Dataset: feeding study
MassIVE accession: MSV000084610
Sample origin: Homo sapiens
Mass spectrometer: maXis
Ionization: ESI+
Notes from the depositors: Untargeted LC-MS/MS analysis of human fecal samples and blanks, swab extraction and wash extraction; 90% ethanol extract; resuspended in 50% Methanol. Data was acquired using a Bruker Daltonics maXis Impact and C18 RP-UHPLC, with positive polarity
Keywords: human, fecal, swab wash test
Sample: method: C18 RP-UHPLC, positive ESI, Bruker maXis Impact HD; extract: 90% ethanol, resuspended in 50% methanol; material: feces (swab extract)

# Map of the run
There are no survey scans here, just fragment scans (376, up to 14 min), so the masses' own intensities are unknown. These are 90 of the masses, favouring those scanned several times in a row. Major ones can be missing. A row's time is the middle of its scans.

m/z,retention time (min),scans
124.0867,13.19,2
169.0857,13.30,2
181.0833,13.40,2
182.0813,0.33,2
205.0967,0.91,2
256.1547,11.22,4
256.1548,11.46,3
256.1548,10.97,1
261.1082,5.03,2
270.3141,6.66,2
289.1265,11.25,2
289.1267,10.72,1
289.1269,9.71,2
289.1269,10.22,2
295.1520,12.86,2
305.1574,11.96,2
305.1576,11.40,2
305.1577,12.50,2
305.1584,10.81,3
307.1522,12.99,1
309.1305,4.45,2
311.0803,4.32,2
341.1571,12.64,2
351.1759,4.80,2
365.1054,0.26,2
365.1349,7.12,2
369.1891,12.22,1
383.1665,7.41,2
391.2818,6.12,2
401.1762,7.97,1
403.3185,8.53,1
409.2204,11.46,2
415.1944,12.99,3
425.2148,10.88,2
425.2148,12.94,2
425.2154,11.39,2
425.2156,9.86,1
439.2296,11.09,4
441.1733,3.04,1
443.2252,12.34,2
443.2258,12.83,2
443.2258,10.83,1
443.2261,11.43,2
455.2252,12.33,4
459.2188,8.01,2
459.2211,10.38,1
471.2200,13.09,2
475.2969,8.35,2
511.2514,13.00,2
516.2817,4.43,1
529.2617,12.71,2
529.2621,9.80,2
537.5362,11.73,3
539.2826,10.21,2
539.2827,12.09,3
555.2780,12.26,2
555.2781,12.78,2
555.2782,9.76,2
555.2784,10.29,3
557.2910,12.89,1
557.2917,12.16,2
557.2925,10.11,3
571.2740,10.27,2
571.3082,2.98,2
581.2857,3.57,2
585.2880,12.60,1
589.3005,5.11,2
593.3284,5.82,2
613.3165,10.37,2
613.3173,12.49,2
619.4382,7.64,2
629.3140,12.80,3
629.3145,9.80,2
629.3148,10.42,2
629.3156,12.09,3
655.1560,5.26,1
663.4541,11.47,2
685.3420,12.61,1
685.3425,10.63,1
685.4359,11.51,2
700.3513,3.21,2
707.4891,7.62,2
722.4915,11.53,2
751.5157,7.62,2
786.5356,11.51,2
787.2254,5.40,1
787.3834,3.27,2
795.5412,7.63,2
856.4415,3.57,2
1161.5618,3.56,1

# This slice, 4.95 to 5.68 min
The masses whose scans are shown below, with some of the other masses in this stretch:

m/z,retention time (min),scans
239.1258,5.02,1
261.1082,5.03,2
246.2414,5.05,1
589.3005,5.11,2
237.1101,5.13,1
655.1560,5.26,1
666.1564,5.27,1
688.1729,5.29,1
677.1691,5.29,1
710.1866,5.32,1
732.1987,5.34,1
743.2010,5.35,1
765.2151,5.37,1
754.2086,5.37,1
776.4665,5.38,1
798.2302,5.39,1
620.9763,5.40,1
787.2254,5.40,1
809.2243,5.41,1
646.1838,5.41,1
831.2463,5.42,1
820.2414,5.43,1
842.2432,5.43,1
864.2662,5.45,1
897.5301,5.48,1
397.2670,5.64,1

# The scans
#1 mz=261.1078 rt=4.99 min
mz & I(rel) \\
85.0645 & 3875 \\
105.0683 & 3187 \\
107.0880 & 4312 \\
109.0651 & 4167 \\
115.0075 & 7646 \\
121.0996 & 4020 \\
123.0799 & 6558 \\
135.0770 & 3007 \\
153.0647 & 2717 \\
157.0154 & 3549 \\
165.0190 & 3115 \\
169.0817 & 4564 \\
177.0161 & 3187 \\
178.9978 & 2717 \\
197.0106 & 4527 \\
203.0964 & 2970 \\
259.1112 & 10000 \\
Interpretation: Ion formula probably C13H18NaO4+. This scan alone may not settle the call.

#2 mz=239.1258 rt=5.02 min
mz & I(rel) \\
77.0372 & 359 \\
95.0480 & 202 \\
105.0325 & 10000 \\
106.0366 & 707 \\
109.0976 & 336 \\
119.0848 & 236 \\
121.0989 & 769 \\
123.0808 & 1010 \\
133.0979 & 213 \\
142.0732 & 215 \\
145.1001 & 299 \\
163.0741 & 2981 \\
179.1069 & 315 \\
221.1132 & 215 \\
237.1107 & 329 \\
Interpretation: Likely formula C13H18O4 ([M+H]+, ion C13H19O4+).
Ranked candidates for C13H18O4 [M+H]+:
  2-[2-(2-methoxyethoxy)ethoxy]-1-phenylethanone, COCCOCCOCC(=O)c1ccccc1, p=0.14
  1-(2-hydroxypropoxy)propan-2-yl benzoate, CC(O)COCC(C)OC(=O)c1ccccc1, p=0.09
  something else, p=0.77
Fragment ions:
  105.0325 = C7H5O+ (loss of C6H14O3)
  121.0989 = C9H13+ (loss of C4H6O4)
  163.0741 = C10H11O2+ (loss of C3H8O2)

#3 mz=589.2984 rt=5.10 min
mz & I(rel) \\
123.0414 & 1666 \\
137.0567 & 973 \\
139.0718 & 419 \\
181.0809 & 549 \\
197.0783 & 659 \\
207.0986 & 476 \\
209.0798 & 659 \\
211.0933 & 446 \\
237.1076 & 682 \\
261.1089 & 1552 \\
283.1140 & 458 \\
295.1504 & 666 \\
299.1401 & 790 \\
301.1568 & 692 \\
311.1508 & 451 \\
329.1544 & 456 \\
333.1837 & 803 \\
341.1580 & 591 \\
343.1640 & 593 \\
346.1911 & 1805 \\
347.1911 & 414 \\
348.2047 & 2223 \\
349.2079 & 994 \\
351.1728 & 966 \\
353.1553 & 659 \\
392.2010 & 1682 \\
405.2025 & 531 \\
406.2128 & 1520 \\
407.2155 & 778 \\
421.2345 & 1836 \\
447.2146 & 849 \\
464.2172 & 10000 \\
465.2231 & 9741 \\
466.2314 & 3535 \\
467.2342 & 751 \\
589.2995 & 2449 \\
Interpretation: Likely formula C33H40N4O6 ([M+H]+, ion C33H41N4O6+). Class: Tetrapyrroles and derivatives.
Ranked candidates for C33H40N4O6 [M+H]+:
  CC=C1C(=CC2=NC(=Cc3[nH]c(CC4NC(=O)C(CC)=C4C)c(C)c3CCC(=O)O)C(CCC(=O)O)=C2C)NC(=O)C1C (in silico), p=0.13
  something else, p=0.87
Fragment ions:
  139.0718 = C3H11N2O4+
  211.0933 = C6H15N2O6+
  283.1140 = C14H19O6+
  301.1568 = C22H21O+
  329.1544 = C23H21O2+
  333.1837 = C23H25O2+
  341.1580 = C18H21N4O3+
  343.1640 = C19H23N2O4+
  346.1911 = C22H24N3O+
  347.1911 = C14H27N4O6+
  348.2047 = C22H26N3O+
  351.1728 = C26H23O+
  353.1553 = C25H21O2+
  407.2155 = C21H31N2O6+ (loss of C12H10N2)
  447.2146 = C28H31O5+ (loss of C5H10N4O)
  465.2231 = C28H33O6+ (loss of C5H8N4)
  589.2995 = C33H41N4O6+ (precursor)

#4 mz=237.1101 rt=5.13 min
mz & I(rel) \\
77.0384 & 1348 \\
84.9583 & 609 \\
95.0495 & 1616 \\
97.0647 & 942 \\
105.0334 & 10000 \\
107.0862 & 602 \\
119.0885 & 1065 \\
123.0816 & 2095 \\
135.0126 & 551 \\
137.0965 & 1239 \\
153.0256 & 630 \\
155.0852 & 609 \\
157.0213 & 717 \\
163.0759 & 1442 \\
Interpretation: Candidate ion formulas, none certain: C13H17O4+, score 0.34. Fragments with one fitting formula: 107.0862 C8H11+.

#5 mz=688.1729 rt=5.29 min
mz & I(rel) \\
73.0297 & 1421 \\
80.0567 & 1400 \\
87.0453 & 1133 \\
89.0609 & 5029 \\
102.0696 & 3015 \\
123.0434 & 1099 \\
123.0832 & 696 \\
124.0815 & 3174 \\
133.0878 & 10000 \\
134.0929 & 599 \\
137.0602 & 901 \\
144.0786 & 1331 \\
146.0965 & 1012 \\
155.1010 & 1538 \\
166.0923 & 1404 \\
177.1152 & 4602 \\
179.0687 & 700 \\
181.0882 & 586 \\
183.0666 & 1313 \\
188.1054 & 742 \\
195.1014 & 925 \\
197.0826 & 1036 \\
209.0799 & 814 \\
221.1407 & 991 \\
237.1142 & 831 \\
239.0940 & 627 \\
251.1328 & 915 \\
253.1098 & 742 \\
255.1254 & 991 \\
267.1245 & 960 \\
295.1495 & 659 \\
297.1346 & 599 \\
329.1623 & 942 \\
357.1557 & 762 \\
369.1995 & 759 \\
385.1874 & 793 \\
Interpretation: Fragments with one fitting formula: 146.0965 C10H12N+, 89.0609 C4H9O2+, 87.0453 C4H7O2+, 73.0297 C3H5O2+.

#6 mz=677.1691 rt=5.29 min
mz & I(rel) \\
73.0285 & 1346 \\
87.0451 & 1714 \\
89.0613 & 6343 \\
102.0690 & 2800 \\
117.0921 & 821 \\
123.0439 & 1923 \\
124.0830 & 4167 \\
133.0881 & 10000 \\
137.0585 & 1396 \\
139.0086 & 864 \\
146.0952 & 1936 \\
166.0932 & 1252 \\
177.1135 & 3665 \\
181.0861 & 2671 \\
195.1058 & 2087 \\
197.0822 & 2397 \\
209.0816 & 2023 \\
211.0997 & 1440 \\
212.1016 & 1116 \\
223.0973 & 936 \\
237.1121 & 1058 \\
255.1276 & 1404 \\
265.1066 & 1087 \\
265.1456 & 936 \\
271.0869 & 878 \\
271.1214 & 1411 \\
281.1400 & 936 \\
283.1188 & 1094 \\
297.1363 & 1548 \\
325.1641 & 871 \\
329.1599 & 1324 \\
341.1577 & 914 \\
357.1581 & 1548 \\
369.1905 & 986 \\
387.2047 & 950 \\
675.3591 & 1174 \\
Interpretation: Fragments with one fitting formula: 117.0921 C6H13O2+, 87.0451 C4H7O2+, 73.0285 C3H5O2+.

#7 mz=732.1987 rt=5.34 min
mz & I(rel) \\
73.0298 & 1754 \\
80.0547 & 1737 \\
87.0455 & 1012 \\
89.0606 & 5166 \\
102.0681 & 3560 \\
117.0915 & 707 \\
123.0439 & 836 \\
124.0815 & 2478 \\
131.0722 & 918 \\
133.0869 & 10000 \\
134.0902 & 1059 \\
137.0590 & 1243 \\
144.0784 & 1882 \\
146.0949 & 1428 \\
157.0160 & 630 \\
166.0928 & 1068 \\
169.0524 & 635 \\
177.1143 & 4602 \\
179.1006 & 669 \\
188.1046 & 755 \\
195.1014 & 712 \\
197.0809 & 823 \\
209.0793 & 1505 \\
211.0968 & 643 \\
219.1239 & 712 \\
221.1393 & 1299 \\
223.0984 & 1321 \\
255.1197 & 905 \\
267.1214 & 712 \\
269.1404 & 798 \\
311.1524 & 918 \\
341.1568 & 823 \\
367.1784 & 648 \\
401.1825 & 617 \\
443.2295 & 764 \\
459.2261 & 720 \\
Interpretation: Fragments with one fitting formula: 89.0606 C4H9O2+, 73.0298 C3H5O2+.

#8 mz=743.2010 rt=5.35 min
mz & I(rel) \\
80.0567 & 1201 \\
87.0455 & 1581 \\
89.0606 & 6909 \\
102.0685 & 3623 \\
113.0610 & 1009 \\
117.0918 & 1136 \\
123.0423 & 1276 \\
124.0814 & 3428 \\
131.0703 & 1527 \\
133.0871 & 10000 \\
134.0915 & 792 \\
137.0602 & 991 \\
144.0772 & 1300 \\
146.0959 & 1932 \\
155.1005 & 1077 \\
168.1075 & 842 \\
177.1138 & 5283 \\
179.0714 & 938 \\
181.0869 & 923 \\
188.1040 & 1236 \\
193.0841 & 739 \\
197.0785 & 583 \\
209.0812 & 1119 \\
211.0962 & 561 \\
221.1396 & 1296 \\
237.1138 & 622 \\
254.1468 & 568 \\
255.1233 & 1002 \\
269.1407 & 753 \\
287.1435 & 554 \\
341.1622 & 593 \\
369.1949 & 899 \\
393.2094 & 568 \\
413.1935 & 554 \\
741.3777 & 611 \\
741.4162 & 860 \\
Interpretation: Fragments with one fitting formula: 117.0918 C6H13O2+, 89.0606 C4H9O2+.

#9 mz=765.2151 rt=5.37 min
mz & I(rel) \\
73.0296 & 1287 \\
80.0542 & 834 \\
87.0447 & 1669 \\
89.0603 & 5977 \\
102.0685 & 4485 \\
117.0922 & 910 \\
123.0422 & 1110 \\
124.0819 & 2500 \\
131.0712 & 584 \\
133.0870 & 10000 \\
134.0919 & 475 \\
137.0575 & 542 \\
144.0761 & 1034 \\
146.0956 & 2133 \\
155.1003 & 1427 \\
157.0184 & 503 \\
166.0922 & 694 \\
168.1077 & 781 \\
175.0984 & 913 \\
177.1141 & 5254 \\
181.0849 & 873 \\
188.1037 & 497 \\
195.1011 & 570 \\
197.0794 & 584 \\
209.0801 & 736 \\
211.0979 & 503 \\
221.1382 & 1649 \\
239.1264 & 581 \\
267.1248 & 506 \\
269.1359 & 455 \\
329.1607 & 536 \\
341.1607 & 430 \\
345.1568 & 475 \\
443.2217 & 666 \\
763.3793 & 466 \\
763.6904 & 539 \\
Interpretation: Fragments with one fitting formula: 117.0922 C6H13O2+, 89.0603 C4H9O2+, 87.0447 C4H7O2+, 73.0296 C3H5O2+.

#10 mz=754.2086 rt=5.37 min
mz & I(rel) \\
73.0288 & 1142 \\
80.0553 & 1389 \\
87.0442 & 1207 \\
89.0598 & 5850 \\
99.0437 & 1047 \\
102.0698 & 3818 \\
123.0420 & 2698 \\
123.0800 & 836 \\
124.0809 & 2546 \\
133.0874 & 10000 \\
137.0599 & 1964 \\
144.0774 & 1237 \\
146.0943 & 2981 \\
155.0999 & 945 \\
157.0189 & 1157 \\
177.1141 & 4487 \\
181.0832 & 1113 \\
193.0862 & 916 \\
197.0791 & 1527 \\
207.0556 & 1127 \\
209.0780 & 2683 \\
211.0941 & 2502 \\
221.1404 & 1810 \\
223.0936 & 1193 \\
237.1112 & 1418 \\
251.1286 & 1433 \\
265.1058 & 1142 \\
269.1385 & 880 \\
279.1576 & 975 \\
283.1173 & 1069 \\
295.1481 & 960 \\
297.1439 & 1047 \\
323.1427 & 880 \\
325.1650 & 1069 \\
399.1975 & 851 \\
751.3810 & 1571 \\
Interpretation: Fragments with one fitting formula: 89.0598 C4H9O2+, 87.0442 C4H7O2+, 73.0288 C3H5O2+.

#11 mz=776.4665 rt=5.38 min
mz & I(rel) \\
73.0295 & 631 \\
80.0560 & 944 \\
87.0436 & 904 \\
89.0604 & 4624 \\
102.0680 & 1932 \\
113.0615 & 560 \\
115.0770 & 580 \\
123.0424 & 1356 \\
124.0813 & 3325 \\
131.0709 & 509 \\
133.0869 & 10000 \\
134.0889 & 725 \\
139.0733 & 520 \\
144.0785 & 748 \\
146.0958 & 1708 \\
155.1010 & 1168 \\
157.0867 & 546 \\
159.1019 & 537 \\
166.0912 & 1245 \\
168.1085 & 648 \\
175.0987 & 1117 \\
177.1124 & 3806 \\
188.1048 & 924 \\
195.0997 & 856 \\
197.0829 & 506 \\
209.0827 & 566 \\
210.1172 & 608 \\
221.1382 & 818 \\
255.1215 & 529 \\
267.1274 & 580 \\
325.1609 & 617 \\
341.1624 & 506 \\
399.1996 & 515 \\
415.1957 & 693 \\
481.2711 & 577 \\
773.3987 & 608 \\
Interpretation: Fragments with one fitting formula: 89.0604 C4H9O2+, 87.0436 C4H7O2+, 73.0295 C3H5O2+.

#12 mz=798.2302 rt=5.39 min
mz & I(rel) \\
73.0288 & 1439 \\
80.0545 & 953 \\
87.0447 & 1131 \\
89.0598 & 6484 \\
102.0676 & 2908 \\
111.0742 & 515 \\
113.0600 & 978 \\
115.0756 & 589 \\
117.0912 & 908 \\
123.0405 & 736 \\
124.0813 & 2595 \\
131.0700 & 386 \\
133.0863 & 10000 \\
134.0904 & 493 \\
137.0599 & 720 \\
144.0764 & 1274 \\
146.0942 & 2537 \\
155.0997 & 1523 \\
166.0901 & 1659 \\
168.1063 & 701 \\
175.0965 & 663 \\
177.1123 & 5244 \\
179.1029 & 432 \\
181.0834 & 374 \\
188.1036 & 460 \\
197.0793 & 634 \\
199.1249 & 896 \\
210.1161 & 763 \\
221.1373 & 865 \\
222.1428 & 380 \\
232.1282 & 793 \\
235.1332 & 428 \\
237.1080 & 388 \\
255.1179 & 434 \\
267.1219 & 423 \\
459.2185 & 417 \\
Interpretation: Fragments with one fitting formula: 89.0598 C4H9O2+, 87.0447 C4H7O2+, 73.0288 C3H5O2+.

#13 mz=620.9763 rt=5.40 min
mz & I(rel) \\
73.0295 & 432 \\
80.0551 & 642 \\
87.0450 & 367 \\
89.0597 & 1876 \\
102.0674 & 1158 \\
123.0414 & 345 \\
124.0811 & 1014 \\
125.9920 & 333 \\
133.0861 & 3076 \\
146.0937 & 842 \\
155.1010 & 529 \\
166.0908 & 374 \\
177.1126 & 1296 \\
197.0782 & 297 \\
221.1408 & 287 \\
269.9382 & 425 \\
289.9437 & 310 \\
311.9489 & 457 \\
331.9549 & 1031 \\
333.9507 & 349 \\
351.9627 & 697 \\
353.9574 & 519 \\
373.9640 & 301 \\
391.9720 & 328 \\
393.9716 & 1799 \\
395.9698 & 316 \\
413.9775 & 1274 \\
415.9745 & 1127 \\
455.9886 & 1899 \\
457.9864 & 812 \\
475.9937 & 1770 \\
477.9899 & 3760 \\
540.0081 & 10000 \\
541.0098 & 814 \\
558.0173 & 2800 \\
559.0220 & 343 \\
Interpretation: Likely inorganic or metal-containing ion. This scan alone may not settle the call.

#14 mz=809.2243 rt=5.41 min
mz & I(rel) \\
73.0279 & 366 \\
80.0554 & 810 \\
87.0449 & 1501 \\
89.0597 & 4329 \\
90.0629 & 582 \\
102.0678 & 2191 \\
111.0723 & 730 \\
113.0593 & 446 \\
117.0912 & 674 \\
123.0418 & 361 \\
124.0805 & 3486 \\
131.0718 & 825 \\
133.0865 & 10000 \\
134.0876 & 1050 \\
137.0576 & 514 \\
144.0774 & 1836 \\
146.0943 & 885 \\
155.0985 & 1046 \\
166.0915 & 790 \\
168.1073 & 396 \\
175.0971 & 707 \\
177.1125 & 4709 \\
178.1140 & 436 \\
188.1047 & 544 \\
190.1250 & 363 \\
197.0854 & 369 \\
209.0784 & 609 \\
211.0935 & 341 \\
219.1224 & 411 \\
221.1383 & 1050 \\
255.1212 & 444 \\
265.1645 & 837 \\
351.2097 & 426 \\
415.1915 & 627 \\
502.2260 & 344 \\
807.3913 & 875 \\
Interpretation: Fragments with one fitting formula: 89.0597 C4H9O2+, 87.0449 C4H7O2+.

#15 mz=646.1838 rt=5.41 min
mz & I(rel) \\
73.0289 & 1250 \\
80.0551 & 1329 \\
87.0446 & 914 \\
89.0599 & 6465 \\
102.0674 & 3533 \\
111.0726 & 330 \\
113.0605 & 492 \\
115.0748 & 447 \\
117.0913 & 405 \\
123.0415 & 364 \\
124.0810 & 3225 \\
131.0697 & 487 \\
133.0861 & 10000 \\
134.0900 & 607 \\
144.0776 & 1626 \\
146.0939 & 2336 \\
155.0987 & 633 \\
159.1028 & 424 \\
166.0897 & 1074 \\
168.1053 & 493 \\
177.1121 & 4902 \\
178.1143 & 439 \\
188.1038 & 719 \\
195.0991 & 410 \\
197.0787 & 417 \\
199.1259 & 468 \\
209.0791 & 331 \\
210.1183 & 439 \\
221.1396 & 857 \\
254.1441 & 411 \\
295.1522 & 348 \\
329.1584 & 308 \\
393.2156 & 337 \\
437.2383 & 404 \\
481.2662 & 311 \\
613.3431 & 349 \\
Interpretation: Fragments with one fitting formula: 89.0599 C4H9O2+, 87.0446 C4H7O2+, 73.0289 C3H5O2+.

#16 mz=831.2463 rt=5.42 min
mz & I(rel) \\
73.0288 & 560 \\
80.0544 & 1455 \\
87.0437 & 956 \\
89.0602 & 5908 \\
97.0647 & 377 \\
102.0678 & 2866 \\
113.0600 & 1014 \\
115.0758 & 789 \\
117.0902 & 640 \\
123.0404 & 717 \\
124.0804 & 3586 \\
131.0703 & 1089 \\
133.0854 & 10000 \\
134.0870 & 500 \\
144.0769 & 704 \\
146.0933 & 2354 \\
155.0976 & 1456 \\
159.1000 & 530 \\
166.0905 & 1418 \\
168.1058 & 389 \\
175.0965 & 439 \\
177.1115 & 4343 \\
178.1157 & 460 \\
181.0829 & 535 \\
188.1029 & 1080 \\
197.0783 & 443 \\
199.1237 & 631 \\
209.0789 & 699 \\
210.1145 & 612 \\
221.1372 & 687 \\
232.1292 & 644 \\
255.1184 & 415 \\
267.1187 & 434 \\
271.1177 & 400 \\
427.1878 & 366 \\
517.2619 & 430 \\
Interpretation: Fragments with one fitting formula: 89.0602 C4H9O2+, 87.0437 C4H7O2+, 73.0288 C3H5O2+.

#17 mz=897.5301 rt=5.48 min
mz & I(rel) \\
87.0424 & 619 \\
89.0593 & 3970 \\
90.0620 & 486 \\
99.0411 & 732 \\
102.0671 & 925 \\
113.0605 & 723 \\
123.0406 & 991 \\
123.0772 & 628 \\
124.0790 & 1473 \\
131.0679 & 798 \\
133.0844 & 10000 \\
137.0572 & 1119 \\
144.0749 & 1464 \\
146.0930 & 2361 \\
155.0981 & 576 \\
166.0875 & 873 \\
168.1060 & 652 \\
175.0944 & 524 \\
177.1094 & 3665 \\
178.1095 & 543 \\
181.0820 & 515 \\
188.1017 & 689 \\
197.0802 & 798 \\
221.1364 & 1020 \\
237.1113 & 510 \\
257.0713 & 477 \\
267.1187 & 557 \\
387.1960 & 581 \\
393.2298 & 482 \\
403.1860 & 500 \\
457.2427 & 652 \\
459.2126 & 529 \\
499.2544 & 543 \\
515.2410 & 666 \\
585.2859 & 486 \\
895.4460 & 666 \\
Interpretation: Fragments with one fitting formula: 113.0605 C6H9O2+, 89.0593 C4H9O2+, 87.0424 C4H7O2+.

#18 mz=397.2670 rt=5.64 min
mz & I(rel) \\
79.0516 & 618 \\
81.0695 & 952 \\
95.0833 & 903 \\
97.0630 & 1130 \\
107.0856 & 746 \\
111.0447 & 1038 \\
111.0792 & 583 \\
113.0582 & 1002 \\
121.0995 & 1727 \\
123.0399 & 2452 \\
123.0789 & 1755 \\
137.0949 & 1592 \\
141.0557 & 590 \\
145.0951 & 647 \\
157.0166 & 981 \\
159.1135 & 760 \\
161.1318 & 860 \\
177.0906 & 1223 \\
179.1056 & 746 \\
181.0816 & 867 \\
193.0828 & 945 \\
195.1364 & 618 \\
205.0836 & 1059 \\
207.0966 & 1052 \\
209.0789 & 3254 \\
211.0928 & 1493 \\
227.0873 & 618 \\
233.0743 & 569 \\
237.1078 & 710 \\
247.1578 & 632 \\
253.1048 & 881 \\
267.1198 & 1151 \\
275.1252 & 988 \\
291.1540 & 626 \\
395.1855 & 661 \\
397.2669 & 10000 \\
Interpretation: Ion formula probably C24H38NaO3+. This ion alone may not settle the call.
Fragment ions:
  81.0695 = C6H9+
  107.0856 = C8H11+
  111.0447 = C6H7O2+
  137.0949 = C9H13O+
  161.1318 = C12H17+
  179.1056 = C11H15O2+
  207.0966 = C10H16NaO3+ (loss of C14H22)
  397.2669 = C24H38NaO3+ (precursor)

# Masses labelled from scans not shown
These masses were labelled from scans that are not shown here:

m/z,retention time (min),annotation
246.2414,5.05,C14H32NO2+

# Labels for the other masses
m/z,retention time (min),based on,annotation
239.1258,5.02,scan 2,probably C13H18O4 [M+H]+
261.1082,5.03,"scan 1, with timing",probably [M+Na]+ of the molecule that gives 239.1258 (C13H18O4)
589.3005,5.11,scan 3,probably C33H40N4O6 [M+H]+
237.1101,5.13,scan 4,unknown
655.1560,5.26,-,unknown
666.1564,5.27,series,"likely a PEG-type polymer or detergent, in a series 44.026 Da apart in neutral mass"
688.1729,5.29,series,"likely a PEG-type polymer or detergent, in a series 44.026 Da apart in neutral mass"
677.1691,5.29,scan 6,unknown
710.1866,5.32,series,"likely a PEG-type polymer or detergent, in a series 44.026 Da apart in neutral mass"
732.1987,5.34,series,"likely a PEG-type polymer or detergent, in a series 44.026 Da apart in neutral mass"
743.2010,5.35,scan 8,unknown
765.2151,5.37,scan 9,unknown
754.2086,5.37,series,"likely a PEG-type polymer or detergent, in a series 44.026 Da apart in neutral mass"
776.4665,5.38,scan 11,unknown
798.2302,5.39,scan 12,unknown
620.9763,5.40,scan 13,probably an inorganic or metal-containing ion
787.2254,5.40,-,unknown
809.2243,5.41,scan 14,unknown
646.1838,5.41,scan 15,unknown
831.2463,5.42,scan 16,unknown
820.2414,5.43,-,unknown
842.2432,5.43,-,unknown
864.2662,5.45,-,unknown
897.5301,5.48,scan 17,unknown
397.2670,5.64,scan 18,tentatively C24H38NaO3+

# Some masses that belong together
- At 5.02 min, 2 masses probably come from one molecule, C13H18O4: 239.1258 [M+H]+ and 261.1082 [M+Na]+.